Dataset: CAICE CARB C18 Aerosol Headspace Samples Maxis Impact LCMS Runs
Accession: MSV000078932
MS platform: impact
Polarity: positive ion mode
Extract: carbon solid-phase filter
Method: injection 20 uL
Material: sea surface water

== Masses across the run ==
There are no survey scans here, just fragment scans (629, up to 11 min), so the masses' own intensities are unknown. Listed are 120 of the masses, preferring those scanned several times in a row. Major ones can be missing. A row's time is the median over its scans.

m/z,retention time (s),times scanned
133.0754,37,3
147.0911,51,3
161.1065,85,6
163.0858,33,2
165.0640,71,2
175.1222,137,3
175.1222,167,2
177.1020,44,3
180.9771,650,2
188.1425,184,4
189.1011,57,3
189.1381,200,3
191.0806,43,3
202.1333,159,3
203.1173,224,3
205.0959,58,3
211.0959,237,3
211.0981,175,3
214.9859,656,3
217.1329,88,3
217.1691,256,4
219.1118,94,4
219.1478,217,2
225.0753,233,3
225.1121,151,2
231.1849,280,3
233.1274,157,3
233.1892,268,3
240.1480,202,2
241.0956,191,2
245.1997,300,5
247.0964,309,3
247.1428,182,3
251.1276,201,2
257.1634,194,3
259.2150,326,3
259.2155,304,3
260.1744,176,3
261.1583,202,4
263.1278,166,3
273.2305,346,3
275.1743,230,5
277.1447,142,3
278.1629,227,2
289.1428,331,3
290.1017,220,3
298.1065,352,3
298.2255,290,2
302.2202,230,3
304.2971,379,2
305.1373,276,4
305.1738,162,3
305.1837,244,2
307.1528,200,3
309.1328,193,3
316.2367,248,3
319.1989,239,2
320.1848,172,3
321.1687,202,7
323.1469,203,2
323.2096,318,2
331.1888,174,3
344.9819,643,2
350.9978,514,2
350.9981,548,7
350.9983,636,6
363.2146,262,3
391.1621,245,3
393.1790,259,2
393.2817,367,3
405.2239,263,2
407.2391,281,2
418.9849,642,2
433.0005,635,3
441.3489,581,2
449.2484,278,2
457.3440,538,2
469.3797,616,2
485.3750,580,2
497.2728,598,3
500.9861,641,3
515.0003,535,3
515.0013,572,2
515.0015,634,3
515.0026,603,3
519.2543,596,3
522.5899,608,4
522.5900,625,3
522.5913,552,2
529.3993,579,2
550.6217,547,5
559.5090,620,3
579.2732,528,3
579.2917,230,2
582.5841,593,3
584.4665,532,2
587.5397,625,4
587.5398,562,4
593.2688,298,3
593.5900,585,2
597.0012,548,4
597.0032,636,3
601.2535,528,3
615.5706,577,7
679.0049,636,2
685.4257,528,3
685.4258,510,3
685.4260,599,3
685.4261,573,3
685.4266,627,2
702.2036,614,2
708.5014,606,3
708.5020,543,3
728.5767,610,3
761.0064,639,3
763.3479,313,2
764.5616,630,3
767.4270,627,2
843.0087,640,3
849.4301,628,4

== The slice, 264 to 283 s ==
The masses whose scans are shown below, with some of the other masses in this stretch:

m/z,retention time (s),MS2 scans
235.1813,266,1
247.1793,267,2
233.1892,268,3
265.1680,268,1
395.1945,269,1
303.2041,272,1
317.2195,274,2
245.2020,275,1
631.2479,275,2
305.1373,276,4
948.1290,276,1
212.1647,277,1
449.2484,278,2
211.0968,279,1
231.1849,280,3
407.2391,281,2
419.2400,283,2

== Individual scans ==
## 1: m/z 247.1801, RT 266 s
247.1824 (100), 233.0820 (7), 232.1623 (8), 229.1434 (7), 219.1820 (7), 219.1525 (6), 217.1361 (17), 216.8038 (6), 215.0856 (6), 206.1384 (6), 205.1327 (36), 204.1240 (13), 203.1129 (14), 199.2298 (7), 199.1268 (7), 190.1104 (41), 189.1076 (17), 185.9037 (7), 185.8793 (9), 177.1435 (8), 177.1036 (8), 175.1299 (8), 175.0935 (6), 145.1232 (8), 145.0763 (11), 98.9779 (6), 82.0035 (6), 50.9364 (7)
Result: Ion formula probably C15H23N2O+. Another ion of the same compound would help confirm this.

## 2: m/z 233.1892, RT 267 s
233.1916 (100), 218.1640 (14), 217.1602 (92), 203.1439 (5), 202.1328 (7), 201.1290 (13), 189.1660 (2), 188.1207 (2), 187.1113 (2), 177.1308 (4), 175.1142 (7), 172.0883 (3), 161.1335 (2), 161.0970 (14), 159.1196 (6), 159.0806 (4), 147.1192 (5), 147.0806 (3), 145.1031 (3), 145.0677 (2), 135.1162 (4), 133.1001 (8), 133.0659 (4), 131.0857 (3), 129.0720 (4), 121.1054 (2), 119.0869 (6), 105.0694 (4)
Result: Ion C16H25O+, likely [M+H]+ of C16H24O; structure open.
Fragment ions:
217.1602: C15H21O+
203.1439: C14H19O+
161.0970: C11H13O+
135.1162: C10H15+
133.1001: C10H13+
119.0869: C9H11+
105.0694: C8H9+
Structure candidates for C16H24O [M+H]+, most likely first:
0.10 1-(3,5-ditert-butylphenyl)ethanone, CC(=O)c1cc(C(C)(C)C)cc(C(C)(C)C)c1
0.90 not listed

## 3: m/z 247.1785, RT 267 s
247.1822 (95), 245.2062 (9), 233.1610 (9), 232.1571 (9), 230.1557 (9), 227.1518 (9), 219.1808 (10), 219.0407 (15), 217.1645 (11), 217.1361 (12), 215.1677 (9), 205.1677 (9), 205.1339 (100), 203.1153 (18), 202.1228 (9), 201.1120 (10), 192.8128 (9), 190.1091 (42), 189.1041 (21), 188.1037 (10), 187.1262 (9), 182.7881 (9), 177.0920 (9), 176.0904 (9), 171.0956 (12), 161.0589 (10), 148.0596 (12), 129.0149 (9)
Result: Losses from the precursor: C3H6 to 205.1339. Candidate ion formulas, none certain: C15H23N2O+ 0.85. The first would be C15H22N2O as [M+H]+. Under C15H23N2O+: fragments: 230.1557 C15H20NO+, 217.1361 C13H17N2O+, 205.1677 C13H21N2+, 205.1339 C12H17N2O+, 202.1228 C13H16NO+, 189.1041 C11H13N2O+. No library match.

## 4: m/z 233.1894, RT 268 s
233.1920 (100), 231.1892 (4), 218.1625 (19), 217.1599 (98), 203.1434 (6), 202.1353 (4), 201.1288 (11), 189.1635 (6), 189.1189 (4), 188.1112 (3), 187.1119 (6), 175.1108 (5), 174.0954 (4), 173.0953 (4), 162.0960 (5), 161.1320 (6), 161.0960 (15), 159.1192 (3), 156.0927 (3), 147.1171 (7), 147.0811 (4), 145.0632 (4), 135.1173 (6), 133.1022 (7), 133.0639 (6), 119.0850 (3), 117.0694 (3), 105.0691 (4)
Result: Ion C16H25O+, likely [M+H]+ of C16H24O; structure open.
Fragment ions:
217.1599: C15H21O+
203.1434: C14H19O+
189.1635: C14H21+
175.1108: C12H15O+
161.1320: C12H17+
161.0960: C11H13O+
147.1171: C11H15+
135.1173: C10H15+
133.1022: C10H13+
133.0639: C9H9O+
105.0691: C8H9+
Structure candidates for C16H24O [M+H]+, most likely first:
0.10 1-(3,5-ditert-butylphenyl)ethanone, CC(=O)c1cc(C(C)(C)C)cc(C(C)(C)C)c1
0.90 not listed

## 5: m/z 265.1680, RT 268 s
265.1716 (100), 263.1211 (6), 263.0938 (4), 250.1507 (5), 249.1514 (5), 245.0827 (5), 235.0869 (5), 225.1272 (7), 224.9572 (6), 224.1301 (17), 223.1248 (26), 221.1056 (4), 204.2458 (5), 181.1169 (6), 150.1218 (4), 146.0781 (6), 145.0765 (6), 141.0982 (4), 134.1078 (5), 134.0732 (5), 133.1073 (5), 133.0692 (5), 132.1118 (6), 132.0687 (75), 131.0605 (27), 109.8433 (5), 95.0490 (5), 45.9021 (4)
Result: Ion C18H21N2+, likely [M+H]+ of C18H20N2; structure open.
Fragment ions:
265.1716: C18H21N2+ precursor
223.1248: C15H15N2+
221.1056: C15H13N2+
145.0765: C9H9N2+
131.0605: C8H7N2+
Structure candidates for C18H20N2 [M+H]+, most likely first:
0.13 2-[2-(3-propan-2-ylphenyl)ethyl]-1H-benzimidazole, CC(C)c1cccc(CCc2nc3ccccc3[nH]2)c1
0.03 2-(5-phenylpentyl)-1H-benzimidazole, c1ccc(CCCCCc2nc3ccccc3[nH]2)cc1
0.84 not listed

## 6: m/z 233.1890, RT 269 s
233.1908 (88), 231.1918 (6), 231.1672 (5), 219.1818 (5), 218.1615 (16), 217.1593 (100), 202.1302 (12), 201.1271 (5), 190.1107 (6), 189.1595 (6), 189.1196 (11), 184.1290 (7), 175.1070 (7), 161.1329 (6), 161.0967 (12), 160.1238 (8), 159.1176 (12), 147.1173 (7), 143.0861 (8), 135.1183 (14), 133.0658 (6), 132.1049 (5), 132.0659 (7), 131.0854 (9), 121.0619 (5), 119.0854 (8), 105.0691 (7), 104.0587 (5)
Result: Ion formula probably C16H25O+.
Fragment ions:
233.1908: C16H25O+ precursor
217.1593: C15H21O+
161.1329: C12H17+
161.0967: C11H13O+
159.1176: C12H15+
147.1173: C11H15+
135.1183: C10H15+
133.0658: C9H9O+
131.0854: C10H11+
119.0854: C9H11+
105.0691: C8H9+
Structure candidates for C16H24O [M+H]+, most likely first:
0.19 1-(2,6,6-Trimethyl-2-cyclohexen-1-yl)-1,6-heptadien-3-one, C=CCCC(=O)C=CC1C(C)=CCCC1(C)C
0.81 not listed

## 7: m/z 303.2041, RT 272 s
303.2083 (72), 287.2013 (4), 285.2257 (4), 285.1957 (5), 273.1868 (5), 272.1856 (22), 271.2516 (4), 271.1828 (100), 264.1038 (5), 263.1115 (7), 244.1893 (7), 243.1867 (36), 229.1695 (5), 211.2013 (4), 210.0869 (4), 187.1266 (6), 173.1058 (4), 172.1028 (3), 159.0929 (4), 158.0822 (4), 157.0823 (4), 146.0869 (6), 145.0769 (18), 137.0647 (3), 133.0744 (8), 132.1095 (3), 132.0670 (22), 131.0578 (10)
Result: Ion C18H27N2O2+, likely [M+H]+ of C18H26N2O2; structure open.
Fragment ions:
303.2083: C18H27N2O2+ precursor
285.1957: C18H25N2O+
271.1828: C17H23N2O+
243.1867: C16H23N2+
229.1695: C15H21N2+
173.1058: C11H13N2+
159.0929: C10H11N2+
145.0769: C9H9N2+
133.0744: C8H9N2+
Structure candidates for C18H26N2O2 [M+H]+, most likely first:
0.09 COC(=O)CCCCCCCCCc1nc2ccccc2[nH]1 (in silico)
0.06 COC(=O)CCCCCCCCCc1cccc2cncn12 (in silico)
0.85 not listed

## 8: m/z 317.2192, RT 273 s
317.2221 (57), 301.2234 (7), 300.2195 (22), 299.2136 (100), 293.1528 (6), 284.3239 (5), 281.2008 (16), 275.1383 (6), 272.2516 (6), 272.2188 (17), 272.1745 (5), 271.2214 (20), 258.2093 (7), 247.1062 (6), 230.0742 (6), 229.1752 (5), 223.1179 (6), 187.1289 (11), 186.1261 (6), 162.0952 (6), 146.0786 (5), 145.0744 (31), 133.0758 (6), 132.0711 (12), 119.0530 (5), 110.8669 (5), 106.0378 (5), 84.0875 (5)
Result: Ion C19H29N2O2+, likely [M+H]+ of C19H28N2O2; structure open. This scan alone may not settle the call.
Fragment ions:
317.2221: C19H29N2O2+ precursor
299.2136: C19H27N2O+
281.2008: C19H25N2+
186.1261: C13H16N+
145.0744: C9H9N2+
Structure candidates for C19H28N2O2 [M+H]+, most likely first:
0.19 O=C(O)CCCCCCCCCCCc1nc2ccccc2[nH]1 (in silico)
0.81 not listed

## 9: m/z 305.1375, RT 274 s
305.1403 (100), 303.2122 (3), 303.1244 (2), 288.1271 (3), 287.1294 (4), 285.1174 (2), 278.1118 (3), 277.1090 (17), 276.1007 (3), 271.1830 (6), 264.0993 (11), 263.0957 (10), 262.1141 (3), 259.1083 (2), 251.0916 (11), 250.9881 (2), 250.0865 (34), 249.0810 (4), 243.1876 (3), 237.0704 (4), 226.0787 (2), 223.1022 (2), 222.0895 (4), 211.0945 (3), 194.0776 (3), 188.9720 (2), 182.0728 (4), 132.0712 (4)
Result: Losses from the precursor: H2O to 287.1294, C2H4 to 277.1090. Candidate ion formulas, none certain: C17H21O5+ 0.91. The first would be C17H20O5 as [M+H]+. Under C17H21O5+: fragment formulas: 287.1294 C17H19O4+, 277.1090 C15H17O5+, 211.0945 C11H15O4+. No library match.

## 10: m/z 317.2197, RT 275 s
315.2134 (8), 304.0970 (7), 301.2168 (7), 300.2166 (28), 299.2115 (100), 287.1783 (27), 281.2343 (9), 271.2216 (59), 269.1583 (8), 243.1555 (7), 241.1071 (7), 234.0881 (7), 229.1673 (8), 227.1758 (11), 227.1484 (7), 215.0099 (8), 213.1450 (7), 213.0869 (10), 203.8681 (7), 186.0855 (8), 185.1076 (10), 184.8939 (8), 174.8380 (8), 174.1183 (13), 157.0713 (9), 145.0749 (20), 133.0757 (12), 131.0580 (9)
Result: Ion C19H29N2O2+, likely [M+H]+ of C19H28N2O2; structure open. This scan alone may not settle the call.
Fragment ions:
299.2115: C19H27N2O+
287.1783: C17H23N2O2+
229.1673: C15H21N2+
227.1758: C12H23N2O2+
185.1076: C12H13N2+
145.0749: C9H9N2+
133.0757: C8H9N2+
Structure candidates for C19H28N2O2 [M+H]+, most likely first:
0.19 O=C(O)CCCCCCCCCCCc1nc2ccccc2[nH]1 (in silico)
0.81 not listed

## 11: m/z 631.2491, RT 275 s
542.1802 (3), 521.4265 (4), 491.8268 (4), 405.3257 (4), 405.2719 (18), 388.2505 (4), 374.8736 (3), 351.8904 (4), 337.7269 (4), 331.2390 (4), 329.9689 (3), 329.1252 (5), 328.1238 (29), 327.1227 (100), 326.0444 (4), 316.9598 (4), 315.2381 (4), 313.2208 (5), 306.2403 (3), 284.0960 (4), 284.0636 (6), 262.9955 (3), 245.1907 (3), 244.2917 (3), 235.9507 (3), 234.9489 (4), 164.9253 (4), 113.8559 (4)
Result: Ion formula probably C34H40NaO10+.

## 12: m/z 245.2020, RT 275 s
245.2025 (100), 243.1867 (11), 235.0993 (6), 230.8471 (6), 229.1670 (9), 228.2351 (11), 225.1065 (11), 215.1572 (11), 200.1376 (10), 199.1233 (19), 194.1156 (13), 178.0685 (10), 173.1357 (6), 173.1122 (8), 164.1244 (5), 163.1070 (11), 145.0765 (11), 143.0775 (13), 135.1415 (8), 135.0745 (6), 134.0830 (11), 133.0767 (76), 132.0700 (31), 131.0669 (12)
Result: Ion formula probably C16H25N2+. This scan alone may not settle the call.

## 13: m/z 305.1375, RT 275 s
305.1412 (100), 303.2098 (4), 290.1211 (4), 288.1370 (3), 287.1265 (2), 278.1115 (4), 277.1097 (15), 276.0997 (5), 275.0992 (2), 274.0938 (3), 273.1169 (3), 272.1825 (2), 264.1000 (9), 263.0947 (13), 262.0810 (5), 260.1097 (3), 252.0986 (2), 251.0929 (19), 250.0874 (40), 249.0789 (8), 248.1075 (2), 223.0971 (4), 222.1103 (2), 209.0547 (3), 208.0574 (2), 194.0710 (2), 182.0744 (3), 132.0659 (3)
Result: Losses from the precursor: C2H4 to 277.1097. Candidate ion formulas, none certain: C18H17N4O+ 0.28. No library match.

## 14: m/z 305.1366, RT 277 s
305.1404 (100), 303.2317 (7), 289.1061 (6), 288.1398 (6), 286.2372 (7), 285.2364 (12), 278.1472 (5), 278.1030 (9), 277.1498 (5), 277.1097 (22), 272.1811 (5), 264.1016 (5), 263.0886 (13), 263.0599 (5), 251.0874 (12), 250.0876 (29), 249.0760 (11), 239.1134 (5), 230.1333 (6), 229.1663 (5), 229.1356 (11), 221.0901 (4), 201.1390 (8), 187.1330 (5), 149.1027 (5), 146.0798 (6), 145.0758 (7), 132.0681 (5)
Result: Losses from the precursor: C3H6 to 263.0886, C4H8 to 249.0760. Low-mass fragments fit 146.0798 C6H12NO3+. No confident formula. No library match.

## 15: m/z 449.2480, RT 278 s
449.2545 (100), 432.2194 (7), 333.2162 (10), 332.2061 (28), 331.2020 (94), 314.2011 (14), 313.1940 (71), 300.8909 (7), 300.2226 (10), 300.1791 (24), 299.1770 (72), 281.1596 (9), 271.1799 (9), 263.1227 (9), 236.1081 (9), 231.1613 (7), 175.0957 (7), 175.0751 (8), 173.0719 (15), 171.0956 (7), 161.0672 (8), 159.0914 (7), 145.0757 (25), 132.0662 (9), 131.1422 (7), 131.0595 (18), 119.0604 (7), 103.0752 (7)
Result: Low-mass fragments fit 131.1422 C8H19O+. Candidate ion formulas, none certain: C20H37N2O9+ 0.40. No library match.

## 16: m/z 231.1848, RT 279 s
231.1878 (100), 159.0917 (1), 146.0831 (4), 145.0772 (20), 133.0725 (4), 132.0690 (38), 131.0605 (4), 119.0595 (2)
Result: Tentatively 2-octyl-1H-benzimidazole, CCCCCCCCc1nc2ccccc2[nH]1 (C15H22N2, [M+H]+).
Fragment ions:
231.1878: C15H23N2+ precursor
145.0772: C9H9N2+
131.0605: C8H7N2+
119.0595: C7H7N2+
Structure candidates for C15H22N2 [M+H]+, most likely first:
0.68 2-octyl-1H-benzimidazole, CCCCCCCCc1nc2ccccc2[nH]1
0.32 not listed

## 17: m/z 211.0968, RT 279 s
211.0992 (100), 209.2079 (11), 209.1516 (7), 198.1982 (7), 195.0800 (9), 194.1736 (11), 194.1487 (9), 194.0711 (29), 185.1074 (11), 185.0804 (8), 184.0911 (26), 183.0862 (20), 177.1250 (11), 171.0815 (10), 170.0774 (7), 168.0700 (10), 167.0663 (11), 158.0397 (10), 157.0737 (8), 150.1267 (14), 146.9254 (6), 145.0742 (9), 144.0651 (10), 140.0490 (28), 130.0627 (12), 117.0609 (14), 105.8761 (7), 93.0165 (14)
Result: Ion formula probably C12H11N4+. Some main peaks are unassigned, so the spectrum may be mixed.

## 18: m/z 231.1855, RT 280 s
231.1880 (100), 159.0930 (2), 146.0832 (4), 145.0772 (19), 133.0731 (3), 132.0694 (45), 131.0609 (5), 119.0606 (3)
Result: Tentatively 2-octyl-1H-benzimidazole, CCCCCCCCc1nc2ccccc2[nH]1 (C15H22N2, [M+H]+). Class: Benzimidazoles.
Fragment ions:
231.1880: C15H23N2+ precursor
159.0930: C10H11N2+
145.0772: C9H9N2+
131.0609: C8H7N2+
119.0606: C7H7N2+
Structure candidates for C15H22N2 [M+H]+, most likely first:
0.68 2-octyl-1H-benzimidazole, CCCCCCCCc1nc2ccccc2[nH]1
0.32 not listed

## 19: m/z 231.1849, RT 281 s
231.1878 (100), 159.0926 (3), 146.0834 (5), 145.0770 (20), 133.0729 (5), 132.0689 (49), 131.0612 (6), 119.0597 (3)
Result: Tentatively 2-octyl-1H-benzimidazole, CCCCCCCCc1nc2ccccc2[nH]1 (C15H22N2, [M+H]+). Class: Benzimidazoles.
Fragment ions:
231.1878: C15H23N2+ precursor
159.0926: C10H11N2+
145.0770: C9H9N2+
131.0612: C8H7N2+
119.0597: C7H7N2+
Structure candidates for C15H22N2 [M+H]+, most likely first:
0.68 2-octyl-1H-benzimidazole, CCCCCCCCc1nc2ccccc2[nH]1
0.32 not listed

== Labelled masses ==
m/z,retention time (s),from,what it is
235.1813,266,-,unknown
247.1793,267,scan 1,tentatively C15H23N2O+
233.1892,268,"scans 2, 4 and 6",probably C16H24O [M+H]+
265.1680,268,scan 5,probably C18H20N2 [M+H]+
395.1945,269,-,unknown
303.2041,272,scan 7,probably C18H26N2O2 [M+H]+
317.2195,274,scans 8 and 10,probably C19H28N2O2 [M+H]+
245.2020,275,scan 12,tentatively C16H25N2+
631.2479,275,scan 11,tentatively C34H40NaO10+
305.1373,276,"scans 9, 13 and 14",unknown
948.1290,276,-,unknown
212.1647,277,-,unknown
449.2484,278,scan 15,unknown
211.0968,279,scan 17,tentatively C12H11N4+ (the spectrum may be mixed)
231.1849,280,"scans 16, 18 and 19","tentatively 2-octyl-1H-benzimidazole, C15H22N2 [M+H]+"
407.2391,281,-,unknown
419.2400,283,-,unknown